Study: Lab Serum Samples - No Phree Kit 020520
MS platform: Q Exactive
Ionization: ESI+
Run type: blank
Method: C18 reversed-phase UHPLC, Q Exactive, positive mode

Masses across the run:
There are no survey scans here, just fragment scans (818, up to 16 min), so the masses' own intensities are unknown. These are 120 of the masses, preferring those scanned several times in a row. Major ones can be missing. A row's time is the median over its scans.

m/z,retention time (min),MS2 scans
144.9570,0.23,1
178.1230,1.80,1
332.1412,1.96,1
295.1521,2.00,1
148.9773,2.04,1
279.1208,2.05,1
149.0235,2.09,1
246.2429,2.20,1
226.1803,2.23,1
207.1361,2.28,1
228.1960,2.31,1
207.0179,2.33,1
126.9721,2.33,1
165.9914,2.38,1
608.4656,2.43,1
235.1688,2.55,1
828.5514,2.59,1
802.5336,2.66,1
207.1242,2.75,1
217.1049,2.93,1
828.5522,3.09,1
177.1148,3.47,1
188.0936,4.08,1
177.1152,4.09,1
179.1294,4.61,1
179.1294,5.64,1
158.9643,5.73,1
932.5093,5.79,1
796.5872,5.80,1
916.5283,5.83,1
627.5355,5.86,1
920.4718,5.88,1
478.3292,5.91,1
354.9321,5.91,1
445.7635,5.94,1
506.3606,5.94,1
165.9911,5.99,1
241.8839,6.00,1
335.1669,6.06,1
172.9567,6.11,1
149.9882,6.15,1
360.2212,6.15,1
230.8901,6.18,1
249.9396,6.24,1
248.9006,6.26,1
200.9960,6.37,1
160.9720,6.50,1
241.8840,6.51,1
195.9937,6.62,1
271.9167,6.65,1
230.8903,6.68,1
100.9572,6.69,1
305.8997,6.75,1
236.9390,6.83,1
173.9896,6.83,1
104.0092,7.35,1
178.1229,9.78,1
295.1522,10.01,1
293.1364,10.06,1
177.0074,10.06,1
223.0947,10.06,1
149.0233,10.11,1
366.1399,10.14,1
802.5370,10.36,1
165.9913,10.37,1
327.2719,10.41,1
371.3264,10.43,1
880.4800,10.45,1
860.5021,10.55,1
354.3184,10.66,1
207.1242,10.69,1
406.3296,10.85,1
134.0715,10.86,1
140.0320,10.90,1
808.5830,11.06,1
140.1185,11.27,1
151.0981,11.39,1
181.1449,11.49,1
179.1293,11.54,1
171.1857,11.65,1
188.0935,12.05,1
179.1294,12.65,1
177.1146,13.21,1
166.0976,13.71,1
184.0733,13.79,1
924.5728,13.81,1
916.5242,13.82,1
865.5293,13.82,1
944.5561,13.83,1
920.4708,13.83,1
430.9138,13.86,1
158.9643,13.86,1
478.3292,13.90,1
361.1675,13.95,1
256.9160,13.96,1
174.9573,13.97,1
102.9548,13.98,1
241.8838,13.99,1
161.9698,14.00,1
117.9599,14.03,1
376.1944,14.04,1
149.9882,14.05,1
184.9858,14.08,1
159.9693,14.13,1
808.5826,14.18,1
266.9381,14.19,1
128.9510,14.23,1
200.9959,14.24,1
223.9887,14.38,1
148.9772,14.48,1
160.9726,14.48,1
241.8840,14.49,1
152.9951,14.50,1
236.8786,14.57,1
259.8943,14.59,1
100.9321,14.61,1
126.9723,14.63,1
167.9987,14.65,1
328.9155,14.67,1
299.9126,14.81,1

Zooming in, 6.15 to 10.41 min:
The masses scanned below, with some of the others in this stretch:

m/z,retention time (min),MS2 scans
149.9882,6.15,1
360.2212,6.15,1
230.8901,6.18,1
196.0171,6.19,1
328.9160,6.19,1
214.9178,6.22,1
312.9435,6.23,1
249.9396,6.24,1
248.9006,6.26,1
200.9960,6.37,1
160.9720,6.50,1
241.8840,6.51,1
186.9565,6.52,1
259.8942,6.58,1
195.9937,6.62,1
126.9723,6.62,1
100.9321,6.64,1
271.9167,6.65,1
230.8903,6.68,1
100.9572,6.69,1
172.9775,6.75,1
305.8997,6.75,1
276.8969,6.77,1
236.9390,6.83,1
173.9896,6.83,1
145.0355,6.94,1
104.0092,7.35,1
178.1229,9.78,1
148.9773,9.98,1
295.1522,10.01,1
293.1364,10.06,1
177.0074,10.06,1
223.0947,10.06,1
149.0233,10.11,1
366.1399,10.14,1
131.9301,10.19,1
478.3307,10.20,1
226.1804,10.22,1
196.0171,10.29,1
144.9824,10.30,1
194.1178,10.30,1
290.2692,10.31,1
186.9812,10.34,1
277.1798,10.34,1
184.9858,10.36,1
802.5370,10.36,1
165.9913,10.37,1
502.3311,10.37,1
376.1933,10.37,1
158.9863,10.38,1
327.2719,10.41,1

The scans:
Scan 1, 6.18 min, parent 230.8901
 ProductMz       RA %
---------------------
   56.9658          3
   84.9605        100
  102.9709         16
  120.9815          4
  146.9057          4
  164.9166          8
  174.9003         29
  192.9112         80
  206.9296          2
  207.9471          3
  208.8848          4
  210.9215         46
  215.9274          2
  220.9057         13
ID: Reads as inorganic or metal-containing ion.

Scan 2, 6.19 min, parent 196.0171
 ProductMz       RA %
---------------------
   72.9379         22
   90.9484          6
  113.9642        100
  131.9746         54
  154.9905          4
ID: Reads as inorganic or metal-containing ion.

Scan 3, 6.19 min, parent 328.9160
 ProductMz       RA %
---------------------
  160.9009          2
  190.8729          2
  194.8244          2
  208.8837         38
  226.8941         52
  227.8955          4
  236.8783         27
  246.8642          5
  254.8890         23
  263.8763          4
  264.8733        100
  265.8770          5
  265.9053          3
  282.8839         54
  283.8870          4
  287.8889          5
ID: Reads as inorganic or metal-containing ion.

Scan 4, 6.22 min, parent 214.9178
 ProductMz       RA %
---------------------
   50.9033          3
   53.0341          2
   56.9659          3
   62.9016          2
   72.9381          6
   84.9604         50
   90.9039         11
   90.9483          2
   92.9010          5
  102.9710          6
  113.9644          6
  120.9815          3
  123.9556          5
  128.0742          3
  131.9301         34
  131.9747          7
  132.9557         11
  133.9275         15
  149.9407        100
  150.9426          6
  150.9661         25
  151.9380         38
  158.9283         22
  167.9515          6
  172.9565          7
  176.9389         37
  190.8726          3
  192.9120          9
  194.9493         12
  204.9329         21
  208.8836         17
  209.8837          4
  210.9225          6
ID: Reads as inorganic or metal-containing ion.

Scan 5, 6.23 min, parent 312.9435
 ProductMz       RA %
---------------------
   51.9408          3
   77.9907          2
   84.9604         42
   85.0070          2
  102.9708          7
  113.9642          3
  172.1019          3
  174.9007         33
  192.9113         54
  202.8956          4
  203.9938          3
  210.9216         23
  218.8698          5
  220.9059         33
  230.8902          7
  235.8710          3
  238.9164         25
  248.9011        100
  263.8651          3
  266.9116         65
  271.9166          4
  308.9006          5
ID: Reads as inorganic or metal-containing ion.

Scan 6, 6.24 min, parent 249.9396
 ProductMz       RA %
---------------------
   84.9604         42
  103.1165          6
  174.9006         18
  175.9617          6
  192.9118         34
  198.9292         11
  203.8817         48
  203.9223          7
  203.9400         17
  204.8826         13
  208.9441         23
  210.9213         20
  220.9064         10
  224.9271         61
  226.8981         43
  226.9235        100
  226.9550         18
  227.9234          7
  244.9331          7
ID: Reads as inorganic or metal-containing ion.

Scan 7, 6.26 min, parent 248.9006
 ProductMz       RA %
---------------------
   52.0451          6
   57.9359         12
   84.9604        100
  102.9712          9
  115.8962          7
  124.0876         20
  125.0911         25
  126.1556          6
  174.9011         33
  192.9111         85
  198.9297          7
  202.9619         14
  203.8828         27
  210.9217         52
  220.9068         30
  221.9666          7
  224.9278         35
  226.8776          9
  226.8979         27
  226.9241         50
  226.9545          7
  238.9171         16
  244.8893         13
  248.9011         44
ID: Reads as inorganic or metal-containing ion.

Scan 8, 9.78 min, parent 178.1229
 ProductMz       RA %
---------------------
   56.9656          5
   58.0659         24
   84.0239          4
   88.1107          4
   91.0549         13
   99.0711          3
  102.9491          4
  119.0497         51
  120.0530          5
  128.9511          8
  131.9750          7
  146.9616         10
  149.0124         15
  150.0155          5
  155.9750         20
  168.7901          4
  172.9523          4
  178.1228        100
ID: Composition C11H16NO+; not identified further.
Candidates for C11H16NO [M]+, with the chance of each: (2-formylphenyl)methyl-trimethylazanium, C[N+](C)(C)Cc1ccccc1C=O: 0.20 | trimethyl(phenacyl)azanium, C[N+](C)(C)CC(=O)c1ccccc1: 0.17 | (3-formylphenyl)methyl-trimethylazanium, C[N+](C)(C)Cc1cccc(C=O)c1: 0.11 | (4-formylphenyl)methyl-trimethylazanium, C[N+](C)(C)Cc1ccc(C=O)cc1: 0.07 | none of these: 0.45
Peaks: 58.0659 C3H8N+ | 91.0549 C7H7+ (C4H9NO lost) | 119.0497 C8H7O+ (C3H9N lost) | 178.1228 C11H16NO+ precursor

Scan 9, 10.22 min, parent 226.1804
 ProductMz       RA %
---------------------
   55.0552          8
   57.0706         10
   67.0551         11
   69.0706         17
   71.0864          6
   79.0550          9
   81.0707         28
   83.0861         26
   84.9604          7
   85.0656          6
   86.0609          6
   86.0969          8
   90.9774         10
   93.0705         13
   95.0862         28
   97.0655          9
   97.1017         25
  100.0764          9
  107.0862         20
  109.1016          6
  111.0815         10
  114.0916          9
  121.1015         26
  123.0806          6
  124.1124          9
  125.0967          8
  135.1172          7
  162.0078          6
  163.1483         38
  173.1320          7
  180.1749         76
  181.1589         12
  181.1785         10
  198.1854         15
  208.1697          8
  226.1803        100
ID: Composition C13H24NO2+; not identified further.
Peaks: 55.0552 C4H7+ | 57.0706 C4H9+ | 67.0551 C5H7+ | 69.0706 C5H9+ | 71.0864 C5H11+ | 79.0550 C6H7+ | 81.0707 C6H9+ | 83.0861 C6H11+ | 85.0656 C5H9O+ | 86.0609 C4H8NO+ | 86.0969 C5H12N+ | 93.0705 C7H9+ | 95.0862 C7H11+ | 97.0655 C6H9O+ | 97.1017 C7H13+ | 100.0764 C5H10NO+ | 107.0862 C8H11+ | 109.1016 C8H13+ | 111.0815 C7H11O+ | 114.0916 C6H12NO+ | 121.1015 C9H13+ | 123.0806 C8H11O+ | 124.1124 C8H14N+ | 125.0967 C8H13O+ | 135.1172 C10H15+ (C3H9NO2 lost) | 163.1483 C12H19+ (CH5NO2 lost) | 180.1749 C12H22N+ (CH2O2 lost) | 181.1589 C12H21O+ (CH3NO lost) | 198.1854 C12H24NO+ (CO lost) | 208.1697 C13H22NO+ (H2O lost) | 226.1803 C13H24NO2+ precursor

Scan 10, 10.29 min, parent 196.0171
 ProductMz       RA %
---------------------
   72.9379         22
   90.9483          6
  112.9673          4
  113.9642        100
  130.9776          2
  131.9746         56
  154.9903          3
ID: Reads as inorganic or metal-containing ion.

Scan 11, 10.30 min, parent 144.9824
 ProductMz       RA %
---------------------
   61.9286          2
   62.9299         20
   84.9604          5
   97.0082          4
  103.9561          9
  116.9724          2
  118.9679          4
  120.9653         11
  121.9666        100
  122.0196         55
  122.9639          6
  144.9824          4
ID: Reads as inorganic or metal-containing ion.

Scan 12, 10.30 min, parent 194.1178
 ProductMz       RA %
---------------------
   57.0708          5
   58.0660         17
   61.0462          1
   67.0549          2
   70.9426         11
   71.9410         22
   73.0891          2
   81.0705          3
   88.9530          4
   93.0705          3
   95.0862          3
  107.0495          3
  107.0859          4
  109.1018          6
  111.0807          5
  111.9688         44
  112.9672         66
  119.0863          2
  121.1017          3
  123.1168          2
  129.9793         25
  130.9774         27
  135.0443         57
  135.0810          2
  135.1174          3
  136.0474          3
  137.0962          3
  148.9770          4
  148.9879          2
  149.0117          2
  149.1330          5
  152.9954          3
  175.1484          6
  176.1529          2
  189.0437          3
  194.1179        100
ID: Ion C11H16NO2+, likely [M]+ of C11H16NO2; structure open. Much of the strong signal is not assigned to this ion.

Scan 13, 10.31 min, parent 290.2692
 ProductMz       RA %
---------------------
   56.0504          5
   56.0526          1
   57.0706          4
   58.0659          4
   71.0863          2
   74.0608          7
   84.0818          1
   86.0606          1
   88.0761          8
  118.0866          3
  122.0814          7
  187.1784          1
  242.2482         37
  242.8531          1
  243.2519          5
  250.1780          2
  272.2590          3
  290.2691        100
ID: Tentatively N,N-bis(2-hydroxyethyl)dodecan-1-amine oxide, CCCCCCCCCCCC[N+]([O-])(CCO)CCO or a related isomer (C16H35NO3, [M+H]+). Likely class: Organonitrogen compounds.
Candidates for C16H35NO3 [M+H]+, with the chance of each: N,N-bis(2-hydroxyethyl)dodecan-1-amine oxide, CCCCCCCCCCCC[N+]([O-])(CCO)CCO: 0.35 | none of these: 0.65
Peaks: 56.0504 C3H6N+ | 57.0706 C4H9+ | 58.0659 C3H8N+ | 71.0863 C5H11+ | 74.0608 C3H8NO+ | 88.0761 C4H10NO+ | 118.0866 C5H12NO2+ | 122.0814 C4H12NO3+ | 242.2482 C15H32NO+ (CH4O2 lost) | 272.2590 C16H34NO2+ (H2O lost) | 290.2691 C16H36NO3+ precursor

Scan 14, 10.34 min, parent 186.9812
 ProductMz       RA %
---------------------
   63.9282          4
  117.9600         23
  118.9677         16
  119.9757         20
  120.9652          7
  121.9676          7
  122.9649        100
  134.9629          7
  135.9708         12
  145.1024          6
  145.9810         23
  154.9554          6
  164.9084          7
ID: Reads as inorganic or metal-containing ion.

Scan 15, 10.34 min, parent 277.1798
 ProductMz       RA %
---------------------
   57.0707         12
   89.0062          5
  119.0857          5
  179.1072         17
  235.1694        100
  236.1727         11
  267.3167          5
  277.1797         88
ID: Composition C17H25O3+; not identified further.

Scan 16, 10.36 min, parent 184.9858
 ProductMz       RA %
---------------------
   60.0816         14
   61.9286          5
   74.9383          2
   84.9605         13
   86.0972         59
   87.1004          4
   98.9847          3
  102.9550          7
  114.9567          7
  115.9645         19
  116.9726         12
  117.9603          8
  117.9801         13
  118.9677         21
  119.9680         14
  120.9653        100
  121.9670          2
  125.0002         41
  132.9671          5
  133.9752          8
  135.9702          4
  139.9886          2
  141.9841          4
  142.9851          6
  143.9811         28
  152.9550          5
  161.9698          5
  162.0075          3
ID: Reads as inorganic or metal-containing ion.

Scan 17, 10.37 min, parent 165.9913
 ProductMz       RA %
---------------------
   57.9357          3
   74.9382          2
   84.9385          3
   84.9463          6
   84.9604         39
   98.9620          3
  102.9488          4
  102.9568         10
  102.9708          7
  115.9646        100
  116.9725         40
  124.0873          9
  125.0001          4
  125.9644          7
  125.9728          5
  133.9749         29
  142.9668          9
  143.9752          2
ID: Reads as inorganic or metal-containing ion.

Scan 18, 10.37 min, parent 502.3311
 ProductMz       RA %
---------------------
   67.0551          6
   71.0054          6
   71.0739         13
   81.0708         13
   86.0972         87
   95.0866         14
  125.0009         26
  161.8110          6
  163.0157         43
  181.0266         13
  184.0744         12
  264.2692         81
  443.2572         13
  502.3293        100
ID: Fragments with one fitting formula: 95.0866 C7H11+, 86.0972 C5H12N+, 81.0708 C6H9+, 67.0551 C5H7+. No formula scored well. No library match.

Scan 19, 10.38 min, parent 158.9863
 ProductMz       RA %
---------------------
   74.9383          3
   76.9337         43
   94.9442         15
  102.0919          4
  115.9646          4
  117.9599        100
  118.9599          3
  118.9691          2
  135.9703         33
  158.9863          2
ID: Reads as inorganic or metal-containing ion.

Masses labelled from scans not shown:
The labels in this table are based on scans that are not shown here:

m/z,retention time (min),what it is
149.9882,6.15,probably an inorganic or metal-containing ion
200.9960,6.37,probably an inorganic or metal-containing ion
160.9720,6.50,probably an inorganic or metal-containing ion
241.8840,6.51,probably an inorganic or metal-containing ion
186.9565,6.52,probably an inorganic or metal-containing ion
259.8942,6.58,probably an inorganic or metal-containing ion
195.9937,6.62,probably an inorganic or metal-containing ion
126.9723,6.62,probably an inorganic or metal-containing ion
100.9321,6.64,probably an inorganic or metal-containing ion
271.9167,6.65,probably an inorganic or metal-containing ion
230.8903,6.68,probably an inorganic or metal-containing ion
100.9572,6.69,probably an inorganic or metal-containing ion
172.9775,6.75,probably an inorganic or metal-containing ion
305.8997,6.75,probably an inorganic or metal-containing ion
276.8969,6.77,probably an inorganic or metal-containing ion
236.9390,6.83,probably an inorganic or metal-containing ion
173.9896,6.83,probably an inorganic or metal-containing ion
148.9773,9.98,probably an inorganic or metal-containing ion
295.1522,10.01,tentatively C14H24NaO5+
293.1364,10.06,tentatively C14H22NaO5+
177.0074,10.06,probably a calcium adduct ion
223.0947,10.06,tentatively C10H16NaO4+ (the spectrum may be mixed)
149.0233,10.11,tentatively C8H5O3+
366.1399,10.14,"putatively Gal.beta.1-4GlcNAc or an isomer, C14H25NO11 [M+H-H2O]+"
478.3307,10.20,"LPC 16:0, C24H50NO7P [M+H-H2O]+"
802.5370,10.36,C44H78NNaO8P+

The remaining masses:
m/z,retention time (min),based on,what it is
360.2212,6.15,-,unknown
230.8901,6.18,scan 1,probably an inorganic or metal-containing ion
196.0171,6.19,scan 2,probably an inorganic or metal-containing ion
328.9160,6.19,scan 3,probably an inorganic or metal-containing ion
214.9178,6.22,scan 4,probably an inorganic or metal-containing ion
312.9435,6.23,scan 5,probably an inorganic or metal-containing ion
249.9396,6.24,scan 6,probably an inorganic or metal-containing ion
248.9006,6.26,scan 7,probably an inorganic or metal-containing ion
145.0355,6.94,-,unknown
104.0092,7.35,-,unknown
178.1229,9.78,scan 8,C11H16NO+
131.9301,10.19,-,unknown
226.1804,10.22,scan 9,C13H24NO2+
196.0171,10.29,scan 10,probably an inorganic or metal-containing ion
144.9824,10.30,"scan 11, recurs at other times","probably an inorganic or metal-containing ion (perhaps background, or a peak's tail)"
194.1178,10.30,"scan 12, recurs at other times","probably C11H16NO2 [M]+ (the spectrum may be mixed) (perhaps background, or a peak's tail)"
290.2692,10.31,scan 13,"tentatively N,N-bis(2-hydroxyethyl)dodecan-1-amine oxide or an isomer, C16H35NO3 [M+H]+, usually a lab contaminant"
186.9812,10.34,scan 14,probably an inorganic or metal-containing ion
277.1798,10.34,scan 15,probably C17H25O3+
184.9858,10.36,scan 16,probably an inorganic or metal-containing ion
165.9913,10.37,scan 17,probably an inorganic or metal-containing ion
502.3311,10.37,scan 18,unknown
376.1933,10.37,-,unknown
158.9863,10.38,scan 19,probably an inorganic or metal-containing ion
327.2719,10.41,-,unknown